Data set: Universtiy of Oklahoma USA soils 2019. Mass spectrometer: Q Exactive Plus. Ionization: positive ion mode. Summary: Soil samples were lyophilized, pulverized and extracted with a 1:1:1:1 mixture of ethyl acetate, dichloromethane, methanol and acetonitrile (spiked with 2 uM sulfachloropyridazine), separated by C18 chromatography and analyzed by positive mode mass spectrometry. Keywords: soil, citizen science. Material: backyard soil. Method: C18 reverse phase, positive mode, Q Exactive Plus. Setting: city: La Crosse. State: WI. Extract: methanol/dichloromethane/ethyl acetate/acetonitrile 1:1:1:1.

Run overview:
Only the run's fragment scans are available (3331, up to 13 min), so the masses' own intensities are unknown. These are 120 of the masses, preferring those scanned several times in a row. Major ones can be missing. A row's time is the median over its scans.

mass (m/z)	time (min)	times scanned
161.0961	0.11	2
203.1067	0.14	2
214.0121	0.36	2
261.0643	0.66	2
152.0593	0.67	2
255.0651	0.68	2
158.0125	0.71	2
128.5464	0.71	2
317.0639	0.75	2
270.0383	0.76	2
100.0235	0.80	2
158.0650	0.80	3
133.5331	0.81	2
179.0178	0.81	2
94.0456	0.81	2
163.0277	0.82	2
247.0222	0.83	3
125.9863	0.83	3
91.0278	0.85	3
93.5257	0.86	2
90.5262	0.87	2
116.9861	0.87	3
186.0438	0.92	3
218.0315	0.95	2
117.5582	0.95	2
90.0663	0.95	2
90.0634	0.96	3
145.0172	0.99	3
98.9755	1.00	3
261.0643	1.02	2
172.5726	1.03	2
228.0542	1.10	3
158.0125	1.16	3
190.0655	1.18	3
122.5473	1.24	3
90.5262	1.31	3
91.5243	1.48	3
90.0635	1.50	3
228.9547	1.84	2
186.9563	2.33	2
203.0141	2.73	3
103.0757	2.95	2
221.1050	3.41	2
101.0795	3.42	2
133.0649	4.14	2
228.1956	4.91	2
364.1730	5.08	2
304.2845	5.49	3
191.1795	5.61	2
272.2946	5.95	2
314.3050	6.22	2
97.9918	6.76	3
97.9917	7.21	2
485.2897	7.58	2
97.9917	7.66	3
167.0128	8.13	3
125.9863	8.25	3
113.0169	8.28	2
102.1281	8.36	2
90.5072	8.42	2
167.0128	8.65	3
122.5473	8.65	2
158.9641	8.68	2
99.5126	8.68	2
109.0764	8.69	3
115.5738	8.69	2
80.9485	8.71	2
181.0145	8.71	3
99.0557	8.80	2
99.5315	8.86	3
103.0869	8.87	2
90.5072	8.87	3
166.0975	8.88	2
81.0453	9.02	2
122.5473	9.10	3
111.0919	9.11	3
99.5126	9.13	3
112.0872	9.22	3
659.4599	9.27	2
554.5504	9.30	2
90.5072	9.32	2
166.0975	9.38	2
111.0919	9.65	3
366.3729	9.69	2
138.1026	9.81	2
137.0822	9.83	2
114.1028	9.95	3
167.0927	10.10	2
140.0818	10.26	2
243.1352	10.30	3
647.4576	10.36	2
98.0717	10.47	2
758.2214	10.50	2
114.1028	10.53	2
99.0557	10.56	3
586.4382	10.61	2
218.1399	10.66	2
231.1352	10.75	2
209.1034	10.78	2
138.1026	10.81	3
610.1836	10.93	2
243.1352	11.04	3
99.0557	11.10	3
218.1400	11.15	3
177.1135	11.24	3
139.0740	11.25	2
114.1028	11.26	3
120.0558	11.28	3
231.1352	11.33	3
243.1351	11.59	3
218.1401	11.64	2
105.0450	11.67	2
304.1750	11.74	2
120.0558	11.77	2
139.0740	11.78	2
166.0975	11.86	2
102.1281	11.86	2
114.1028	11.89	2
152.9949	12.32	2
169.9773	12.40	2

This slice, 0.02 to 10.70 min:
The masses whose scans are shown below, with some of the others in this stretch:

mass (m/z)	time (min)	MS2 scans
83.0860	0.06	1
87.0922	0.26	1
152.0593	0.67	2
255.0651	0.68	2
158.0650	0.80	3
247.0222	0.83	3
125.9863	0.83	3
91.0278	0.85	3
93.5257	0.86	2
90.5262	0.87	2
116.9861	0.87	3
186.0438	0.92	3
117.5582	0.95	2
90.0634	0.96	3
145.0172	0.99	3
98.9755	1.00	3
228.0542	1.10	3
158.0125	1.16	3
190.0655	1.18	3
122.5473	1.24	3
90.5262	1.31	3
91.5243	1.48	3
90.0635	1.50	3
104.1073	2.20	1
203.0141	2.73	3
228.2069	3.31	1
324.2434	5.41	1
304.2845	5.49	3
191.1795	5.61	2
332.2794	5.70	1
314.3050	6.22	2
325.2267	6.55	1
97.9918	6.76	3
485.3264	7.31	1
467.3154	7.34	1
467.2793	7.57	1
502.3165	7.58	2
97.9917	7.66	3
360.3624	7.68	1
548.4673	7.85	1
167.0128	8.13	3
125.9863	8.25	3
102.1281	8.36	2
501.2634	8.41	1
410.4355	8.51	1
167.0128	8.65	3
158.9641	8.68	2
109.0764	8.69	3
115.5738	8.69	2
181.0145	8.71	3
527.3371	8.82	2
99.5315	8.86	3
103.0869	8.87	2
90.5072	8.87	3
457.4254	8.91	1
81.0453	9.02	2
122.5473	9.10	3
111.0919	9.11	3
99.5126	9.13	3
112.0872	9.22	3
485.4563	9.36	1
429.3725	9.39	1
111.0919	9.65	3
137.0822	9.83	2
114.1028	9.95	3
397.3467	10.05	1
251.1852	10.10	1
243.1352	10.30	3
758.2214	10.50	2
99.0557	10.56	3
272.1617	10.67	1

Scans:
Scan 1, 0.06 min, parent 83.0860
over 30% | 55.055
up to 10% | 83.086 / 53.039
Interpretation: The ion is C6H11+.
Annotated peaks: 83.086: C6H11+ (precursor); 55.055: C4H7+ (loss of C2H4); 53.039: C4H5+ (loss of C2H6)

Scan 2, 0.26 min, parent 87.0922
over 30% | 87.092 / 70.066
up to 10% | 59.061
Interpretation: Likely formula C4H10N2 ([M+H]+, ion C4H11N2+).
Candidates for C4H10N2 [M+H]+, with the chance of each: Piperazine, C1CNCCN1: 0.19; pyrrolidin-3-amine, NC1CCNC1: 0.19; not listed: 0.62
Annotated peaks: 87.092: C4H11N2+ (precursor); 70.066: C4H8N+ (loss of NH3); 59.061: C2H7N2+ (loss of C2H4)

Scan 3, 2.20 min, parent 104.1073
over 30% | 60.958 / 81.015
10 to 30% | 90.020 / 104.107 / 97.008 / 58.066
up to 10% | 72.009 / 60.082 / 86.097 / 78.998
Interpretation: Best ion formula, uncertain: C5H14NO+. The call may need more than this one scan. Much of the strong signal is not assigned to this ion.

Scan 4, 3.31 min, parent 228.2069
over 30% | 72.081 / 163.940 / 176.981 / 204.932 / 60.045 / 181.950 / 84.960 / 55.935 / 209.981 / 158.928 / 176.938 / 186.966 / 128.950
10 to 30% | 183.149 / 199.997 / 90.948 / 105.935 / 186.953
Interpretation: Best ion formula, uncertain: C12H26N3O+. The call may need more than this one scan. Much of the strong signal is not assigned to this ion.

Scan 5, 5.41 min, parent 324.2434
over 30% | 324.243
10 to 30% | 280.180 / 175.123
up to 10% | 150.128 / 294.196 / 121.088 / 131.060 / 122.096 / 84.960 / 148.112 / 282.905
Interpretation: The ion is C21H30N3+.
Annotated peaks: 324.243: C21H30N3+ (precursor); 294.196: C19H24N3+ (loss of C2H6); 280.180: C18H22N3+ (loss of C3H8); 175.123: C11H15N2+ (loss of C10H15N); 150.128: C10H16N+ (loss of C11H14N2); 148.112: C10H14N+ (loss of C11H16N2); 131.060: C8H7N2+ (loss of C13H23N); 122.096: C8H12N+

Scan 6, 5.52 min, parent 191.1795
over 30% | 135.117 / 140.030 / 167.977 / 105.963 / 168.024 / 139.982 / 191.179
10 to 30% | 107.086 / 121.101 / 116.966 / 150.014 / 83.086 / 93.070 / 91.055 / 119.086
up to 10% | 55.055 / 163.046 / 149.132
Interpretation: Best ion formula, uncertain: C14H23+. Much of the strong signal is not assigned to this ion.

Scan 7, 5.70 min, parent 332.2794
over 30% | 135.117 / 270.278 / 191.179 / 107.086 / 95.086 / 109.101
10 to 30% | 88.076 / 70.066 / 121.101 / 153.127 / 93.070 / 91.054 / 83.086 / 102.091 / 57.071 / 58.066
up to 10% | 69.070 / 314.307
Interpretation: The ion is C18H38NO4+.
Annotated peaks: 270.278: C17H36NO+ (loss of CH2O3); 153.127: C10H17O+; 135.117: C10H15+; 121.101: C9H13+; 109.101: C8H13+; 107.086: C8H11+; 95.086: C7H11+; 93.070: C7H9+; 91.054: C7H7+; 83.086: C6H11+; 69.070: C5H9+; 57.071: C4H9+

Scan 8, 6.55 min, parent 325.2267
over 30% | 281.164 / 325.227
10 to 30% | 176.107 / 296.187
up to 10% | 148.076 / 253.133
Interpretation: The ion is C21H29N2O+. Class: Benzene and substituted derivatives.
Annotated peaks: 325.227: C21H29N2O+ (precursor); 296.187: C19H24N2O+•; 281.164: C18H21N2O+ (loss of C3H8); 253.133: C16H17N2O+ (loss of C5H12); 176.107: C11H14NO+ (loss of C10H15N); 148.076: C9H10NO+ (loss of C12H19N)

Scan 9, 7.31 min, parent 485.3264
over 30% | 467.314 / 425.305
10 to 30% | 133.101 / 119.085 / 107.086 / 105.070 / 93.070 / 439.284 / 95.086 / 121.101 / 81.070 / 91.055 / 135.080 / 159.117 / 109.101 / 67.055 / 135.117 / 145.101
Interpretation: The ion is C30H45O5+.
Annotated peaks: 439.284: C28H39O4+ (loss of C2H6O); 425.305: C28H41O3+ (loss of C2H4O2); 159.117: C12H15+; 145.101: C11H13+; 135.117: C10H15+; 135.080: C9H11O+; 133.101: C10H13+; 121.101: C9H13+; 119.085: C9H11+; 109.101: C8H13+; 107.086: C8H11+; 105.070: C8H9+; 95.086: C7H11+; 93.070: C7H9+; 91.055: C7H7+; 81.070: C6H9+; 67.055: C5H7+

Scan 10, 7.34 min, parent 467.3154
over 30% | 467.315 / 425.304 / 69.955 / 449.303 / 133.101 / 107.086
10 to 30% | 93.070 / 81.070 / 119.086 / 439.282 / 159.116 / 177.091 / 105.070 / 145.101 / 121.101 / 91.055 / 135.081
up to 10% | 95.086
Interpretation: Best ion formula, uncertain: C30H43O4+.
Annotated peaks: 467.315: C30H43O4+ (precursor); 449.303: C30H41O3+ (loss of H2O); 425.304: C28H41O3+ (loss of C2H2O); 177.091: C11H13O2+; 159.116: C12H15+; 145.101: C11H13+; 135.081: C9H11O+; 133.101: C10H13+; 121.101: C9H13+; 119.086: C9H11+; 107.086: C8H11+; 105.070: C8H9+; 95.086: C7H11+; 93.070: C7H9+; 91.055: C7H7+; 81.070: C6H9+

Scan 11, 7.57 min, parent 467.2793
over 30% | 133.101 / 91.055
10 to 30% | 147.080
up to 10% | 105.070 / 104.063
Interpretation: Best ion formula, uncertain: C29H39O5+.
Annotated peaks: 147.080: C10H11O+; 133.101: C10H13+; 105.070: C8H9+; 91.055: C7H7+

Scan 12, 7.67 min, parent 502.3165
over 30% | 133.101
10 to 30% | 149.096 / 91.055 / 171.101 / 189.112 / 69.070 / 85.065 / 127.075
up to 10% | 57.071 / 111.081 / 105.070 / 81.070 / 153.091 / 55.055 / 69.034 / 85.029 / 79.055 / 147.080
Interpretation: [M+NH4]+ of C29H40O6, probably CCCc1ccc(C2OC(C(O)CO)C3OC(c4ccc(CCC)cc4)OC(CCC)C3O2)cc1. Class: Benzene and substituted derivatives.
Candidates for C29H40O6 [M+NH4]+, with the chance of each: CCCc1ccc(C2OC(C(O)CO)C3OC(c4ccc(CCC)cc4)OC(CCC)C3O2)cc1: 0.80; not listed: 0.20
Annotated peaks: 189.112: C9H17O4+; 171.101: C9H15O3+; 153.091: C9H13O2+; 149.096: C10H13O+; 147.080: C10H11O+; 133.101: C10H13+; 127.075: C7H11O2+; 111.081: C7H11O+; 105.070: C8H9+; 91.055: C7H7+ benzyl/tropylium; 85.065: C5H9O+; 85.029: C4H5O2+; 81.070: C6H9+; 79.055: C6H7+; 69.070: C5H9+; 69.034: C4H5O+; 57.071: C4H9+; 55.055: C4H7+

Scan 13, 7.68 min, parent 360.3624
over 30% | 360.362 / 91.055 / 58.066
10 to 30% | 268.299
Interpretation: The ion is C25H46N+. Class: Benzene and substituted derivatives.
Annotated peaks: 360.362: C25H46N+ (precursor); 268.299: C18H38N+ (loss of C7H8); 91.055: C7H7+; 58.066: C3H8N+

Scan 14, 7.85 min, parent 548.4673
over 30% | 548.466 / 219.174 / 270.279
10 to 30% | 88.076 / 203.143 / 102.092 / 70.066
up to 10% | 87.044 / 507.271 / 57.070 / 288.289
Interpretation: The ion is best explained as C34H62NO4+.
Annotated peaks: 548.466: C34H62NO4+ (precursor); 270.279: C17H36NO+; 219.174: C15H23O+; 203.143: C14H19O+; 87.044: C4H7O2+

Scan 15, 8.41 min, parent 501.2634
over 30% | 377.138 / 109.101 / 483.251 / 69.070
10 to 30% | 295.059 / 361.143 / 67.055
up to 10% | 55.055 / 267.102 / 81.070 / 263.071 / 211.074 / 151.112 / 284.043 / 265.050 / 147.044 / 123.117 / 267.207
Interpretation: Precursor ion composition C32H37O5+; no structure assigned.
Annotated peaks: 483.251: C32H35O4+ (loss of H2O); 377.138: C23H21O5+ (loss of C9H16); 361.143: C23H21O4+ (loss of C9H16O); 295.059: C17H11O5+; 267.102: C17H15O3+; 265.050: C16H9O4+; 263.071: C17H11O3+; 151.112: C10H15O+; 147.044: C9H7O2+; 123.117: C9H15+; 109.101: C8H13+; 81.070: C6H9+; 69.070: C5H9+; 67.055: C5H7+; 55.055: C4H7+

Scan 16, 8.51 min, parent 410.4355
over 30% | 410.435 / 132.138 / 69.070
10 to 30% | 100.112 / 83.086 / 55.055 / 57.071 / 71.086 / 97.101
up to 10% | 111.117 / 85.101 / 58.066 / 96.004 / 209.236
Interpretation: Likely formula C27H55NO ([M+H]+, ion C27H56NO+).
Annotated peaks: 410.435: C27H56NO+ (precursor); 132.138: C7H18NO+; 111.117: C8H15+; 100.112: C6H14N+; 97.101: C7H13+; 85.101: C6H13+; 83.086: C6H11+; 71.086: C5H11+; 69.070: C5H9+; 58.066: C3H8N+; 57.071: C4H9+; 55.055: C4H7+

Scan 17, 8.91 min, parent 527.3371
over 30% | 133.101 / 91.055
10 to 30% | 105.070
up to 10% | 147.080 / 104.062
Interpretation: Best ion formula, uncertain: C32H47O6+.
Annotated peaks: 147.080: C10H11O+; 133.101: C10H13+; 105.070: C8H9+; 91.055: C7H7+

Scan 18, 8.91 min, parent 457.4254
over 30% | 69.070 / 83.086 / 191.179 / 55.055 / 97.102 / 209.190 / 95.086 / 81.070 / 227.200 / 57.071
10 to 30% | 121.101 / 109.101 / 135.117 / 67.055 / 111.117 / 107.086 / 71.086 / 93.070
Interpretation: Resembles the [M+H]+ spectrum of MG 24:1 (m/z 441.3938); the precursor differs by +CH4. That gives C28H56O4 ([M+H]+). Treat the relationship as a lead only.
Annotated peaks: 191.179: C14H23+; 135.117: C10H15+; 121.101: C9H13+; 111.117: C8H15+; 109.101: C8H13+; 107.086: C8H11+; 97.102: C7H13+; 95.086: C7H11+; 93.070: C7H9+; 83.086: C6H11+; 81.070: C6H9+; 71.086: C5H11+; 69.070: C5H9+; 67.055: C5H7+; 57.071: C4H9+; 55.055: C4H7+

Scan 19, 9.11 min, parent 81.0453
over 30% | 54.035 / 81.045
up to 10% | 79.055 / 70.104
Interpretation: Likely formula C4H4N2 ([M+H]+, ion C4H5N2+).
Candidates, with the chance of each: Pyrimidine, c1cncnc1 as [M+H]+: 0.34; 1H-imidazol-5-ylmethanol, OCc1cnc[nH]1 as [M+H-H2O]+: 0.07; Pyrazine, c1cnccn1 as [M+H]+: 0.03; not listed: 0.56
Annotated peaks: 81.045: C4H5N2+ (precursor); 54.035: C3H4N+ (loss of HCN)

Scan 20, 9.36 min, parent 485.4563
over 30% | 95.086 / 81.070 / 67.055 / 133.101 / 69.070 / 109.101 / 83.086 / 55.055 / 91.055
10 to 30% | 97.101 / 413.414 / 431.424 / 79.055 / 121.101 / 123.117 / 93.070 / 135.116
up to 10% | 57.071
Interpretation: Likely formula C30H60O4 ([M+H]+, ion C30H61O4+).
Candidates for C30H60O4 [M+H]+, with the chance of each: 2-[1,2,2-tris(2-hydroxyethyl)cyclodocosyl]ethanol, OCCC1(CCO)CCCCCCCCCCCCCCCCCCCCC1(CCO)CCO: 0.26; [1,2,2-tris(hydroxymethyl)cyclohexacosyl]methanol, OCC1(CO)CCCCCCCCCCCCCCCCCCCCCCCCC1(CO)CO: 0.05; cyclotriacontane-1,1,2,2-tetrol, OC1(O)CCCCCCCCCCCCCCCCCCCCCCCCCCCCC1(O)O: 0.05; not listed: 0.64
Annotated peaks: 431.424: C30H55O+ (loss of 3 H2O); 413.414: C30H53+; 135.116: C10H15+; 133.101: C10H13+; 123.117: C9H15+; 121.101: C9H13+; 109.101: C8H13+; 97.101: C7H13+; 95.086: C7H11+; 93.070: C7H9+; 91.055: C7H7+; 83.086: C6H11+; 81.070: C6H9+; 79.055: C6H7+; 69.070: C5H9+; 67.055: C5H7+; 57.071: C4H9+; 55.055: C4H7+

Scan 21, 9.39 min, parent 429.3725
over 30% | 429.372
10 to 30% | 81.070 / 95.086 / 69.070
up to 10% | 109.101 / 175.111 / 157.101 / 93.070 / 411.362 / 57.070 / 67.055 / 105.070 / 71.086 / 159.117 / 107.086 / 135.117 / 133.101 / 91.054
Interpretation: Level 3: related to the [M+H]+ ion of Vitamin D3, C=C1CCC(O)CC1=CC=C1CCCC2(C)C1CCC2C(C)CCCC(C)C, with +C2H4O (+44.0262 Da). Ion C29H49O2+, neutral C29H48O2. The scaffold is a hypothesis.
Annotated peaks: 429.372: C29H49O2+ (precursor); 175.111: C12H15O+; 159.117: C12H15+; 157.101: C12H13+; 135.117: C10H15+; 133.101: C10H13+; 109.101: C8H13+; 107.086: C8H11+; 105.070: C8H9+; 95.086: C7H11+; 93.070: C7H9+; 91.054: C7H7+; 81.070: C6H9+; 71.086: C5H11+; 69.070: C5H9+; 67.055: C5H7+; 57.070: C4H9+

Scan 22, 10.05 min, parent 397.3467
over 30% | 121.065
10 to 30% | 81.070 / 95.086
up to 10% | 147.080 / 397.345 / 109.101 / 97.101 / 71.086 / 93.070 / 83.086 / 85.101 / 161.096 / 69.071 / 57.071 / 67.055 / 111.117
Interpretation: Best ion formula, uncertain: C28H45O+.
Annotated peaks: 397.345: C28H45O+ (precursor); 147.080: C10H11O+; 121.065: C8H9O+; 109.101: C8H13+; 97.101: C7H13+; 95.086: C7H11+; 81.070: C6H9+; 71.086: C5H11+

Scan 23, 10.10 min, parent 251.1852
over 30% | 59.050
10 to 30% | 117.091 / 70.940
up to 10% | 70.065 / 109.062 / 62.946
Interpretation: Likely formula C12H26O5 ([M+H]+, ion C12H27O5+).
Candidates for C12H26O5 [M+H]+, with the chance of each: Tetrapropylene glycol, CC(O)COC(C)COC(C)COC(C)CO: 0.48; CC(O)COCC(C)OC(C)COCC(C)O: 0.05; 1-[2-[2-(2-hydroxypropoxy)propoxy]propoxy]propan-2-ol, CC(O)COCC(C)OCC(C)OCC(C)O: 0.04; CC(O)COC(C)COCC(C)OCC(C)O: 0.04; not listed: 0.39
Annotated peaks: 117.091: C6H13O2+ (loss of C6H14O3); 59.050: C3H7O+ (loss of C9H20O4)

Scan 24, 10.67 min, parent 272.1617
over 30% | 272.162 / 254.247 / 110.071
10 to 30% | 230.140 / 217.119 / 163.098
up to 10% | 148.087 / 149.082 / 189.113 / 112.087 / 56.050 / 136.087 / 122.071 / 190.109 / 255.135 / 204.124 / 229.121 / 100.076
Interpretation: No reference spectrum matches. No formula scored well. Neutral losses: NH3 to 255.135. Fragments with one fitting formula: 136.087 C7H10N3+, 122.071 C6H8N3+, 110.071 C5H8N3+, 100.076 C5H10NO+, 56.050 C3H6N+. Possible markers: 110.071 (histidine immonium).

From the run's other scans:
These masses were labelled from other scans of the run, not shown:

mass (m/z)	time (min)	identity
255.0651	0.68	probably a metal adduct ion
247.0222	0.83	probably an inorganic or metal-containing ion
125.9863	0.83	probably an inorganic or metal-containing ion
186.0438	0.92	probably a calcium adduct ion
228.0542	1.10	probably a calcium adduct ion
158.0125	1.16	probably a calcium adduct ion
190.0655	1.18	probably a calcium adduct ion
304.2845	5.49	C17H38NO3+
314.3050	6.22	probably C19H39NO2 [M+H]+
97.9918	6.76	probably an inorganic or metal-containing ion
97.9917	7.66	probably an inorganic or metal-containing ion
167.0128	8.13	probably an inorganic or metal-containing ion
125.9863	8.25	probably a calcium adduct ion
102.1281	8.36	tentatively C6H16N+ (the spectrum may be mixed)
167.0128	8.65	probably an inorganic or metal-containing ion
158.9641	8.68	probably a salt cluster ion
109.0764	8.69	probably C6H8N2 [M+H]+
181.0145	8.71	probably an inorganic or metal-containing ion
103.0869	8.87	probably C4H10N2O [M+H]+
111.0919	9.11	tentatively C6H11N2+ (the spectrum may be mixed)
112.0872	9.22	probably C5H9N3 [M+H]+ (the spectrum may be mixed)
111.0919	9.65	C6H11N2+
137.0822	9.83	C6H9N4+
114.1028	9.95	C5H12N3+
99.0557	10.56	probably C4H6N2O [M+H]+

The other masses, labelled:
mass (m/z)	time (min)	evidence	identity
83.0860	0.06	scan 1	C6H11+
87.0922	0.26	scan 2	probably C4H10N2 [M+H]+
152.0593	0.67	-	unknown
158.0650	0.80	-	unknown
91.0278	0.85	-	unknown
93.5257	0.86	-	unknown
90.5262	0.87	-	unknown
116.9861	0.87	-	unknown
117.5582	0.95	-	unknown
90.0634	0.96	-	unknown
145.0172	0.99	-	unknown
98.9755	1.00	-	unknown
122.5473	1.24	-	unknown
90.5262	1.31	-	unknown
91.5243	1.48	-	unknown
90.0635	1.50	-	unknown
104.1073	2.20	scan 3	tentatively C5H14NO+ (the spectrum may be mixed)
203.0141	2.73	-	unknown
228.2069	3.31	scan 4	tentatively C12H26N3O+ (the spectrum may be mixed)
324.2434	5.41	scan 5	C21H30N3+
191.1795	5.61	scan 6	tentatively C14H23+ (the spectrum may be mixed)
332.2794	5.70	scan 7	C18H38NO4+
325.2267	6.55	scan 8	C21H29N2O+
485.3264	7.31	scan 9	C30H45O5+
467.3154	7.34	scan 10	tentatively C30H43O4+
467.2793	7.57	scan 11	tentatively C29H39O5+
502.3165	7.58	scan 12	likely CCCc1ccc(C2OC(C(O)CO)C3OC(c4ccc(CCC)cc4)OC(CCC)C3O2)cc1, C29H40O6 [M+NH4]+
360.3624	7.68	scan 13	C25H46N+
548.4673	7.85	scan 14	C34H62NO4+
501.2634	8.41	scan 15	C32H37O5+
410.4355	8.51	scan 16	probably C27H55NO [M+H]+
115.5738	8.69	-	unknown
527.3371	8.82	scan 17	tentatively C32H47O6+
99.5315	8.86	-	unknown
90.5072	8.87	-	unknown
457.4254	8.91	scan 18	probably C28H56O4 [M+H]+
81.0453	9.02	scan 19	probably C4H4N2 [M+H]+
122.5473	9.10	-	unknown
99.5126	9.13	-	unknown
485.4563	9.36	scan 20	probably C30H60O4 [M+H]+
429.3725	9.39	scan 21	probably C29H48O2 [M+H]+
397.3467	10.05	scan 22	tentatively C28H45O+
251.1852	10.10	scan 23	probably C12H26O5 [M+H]+
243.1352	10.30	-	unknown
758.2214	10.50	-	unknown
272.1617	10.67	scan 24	unknown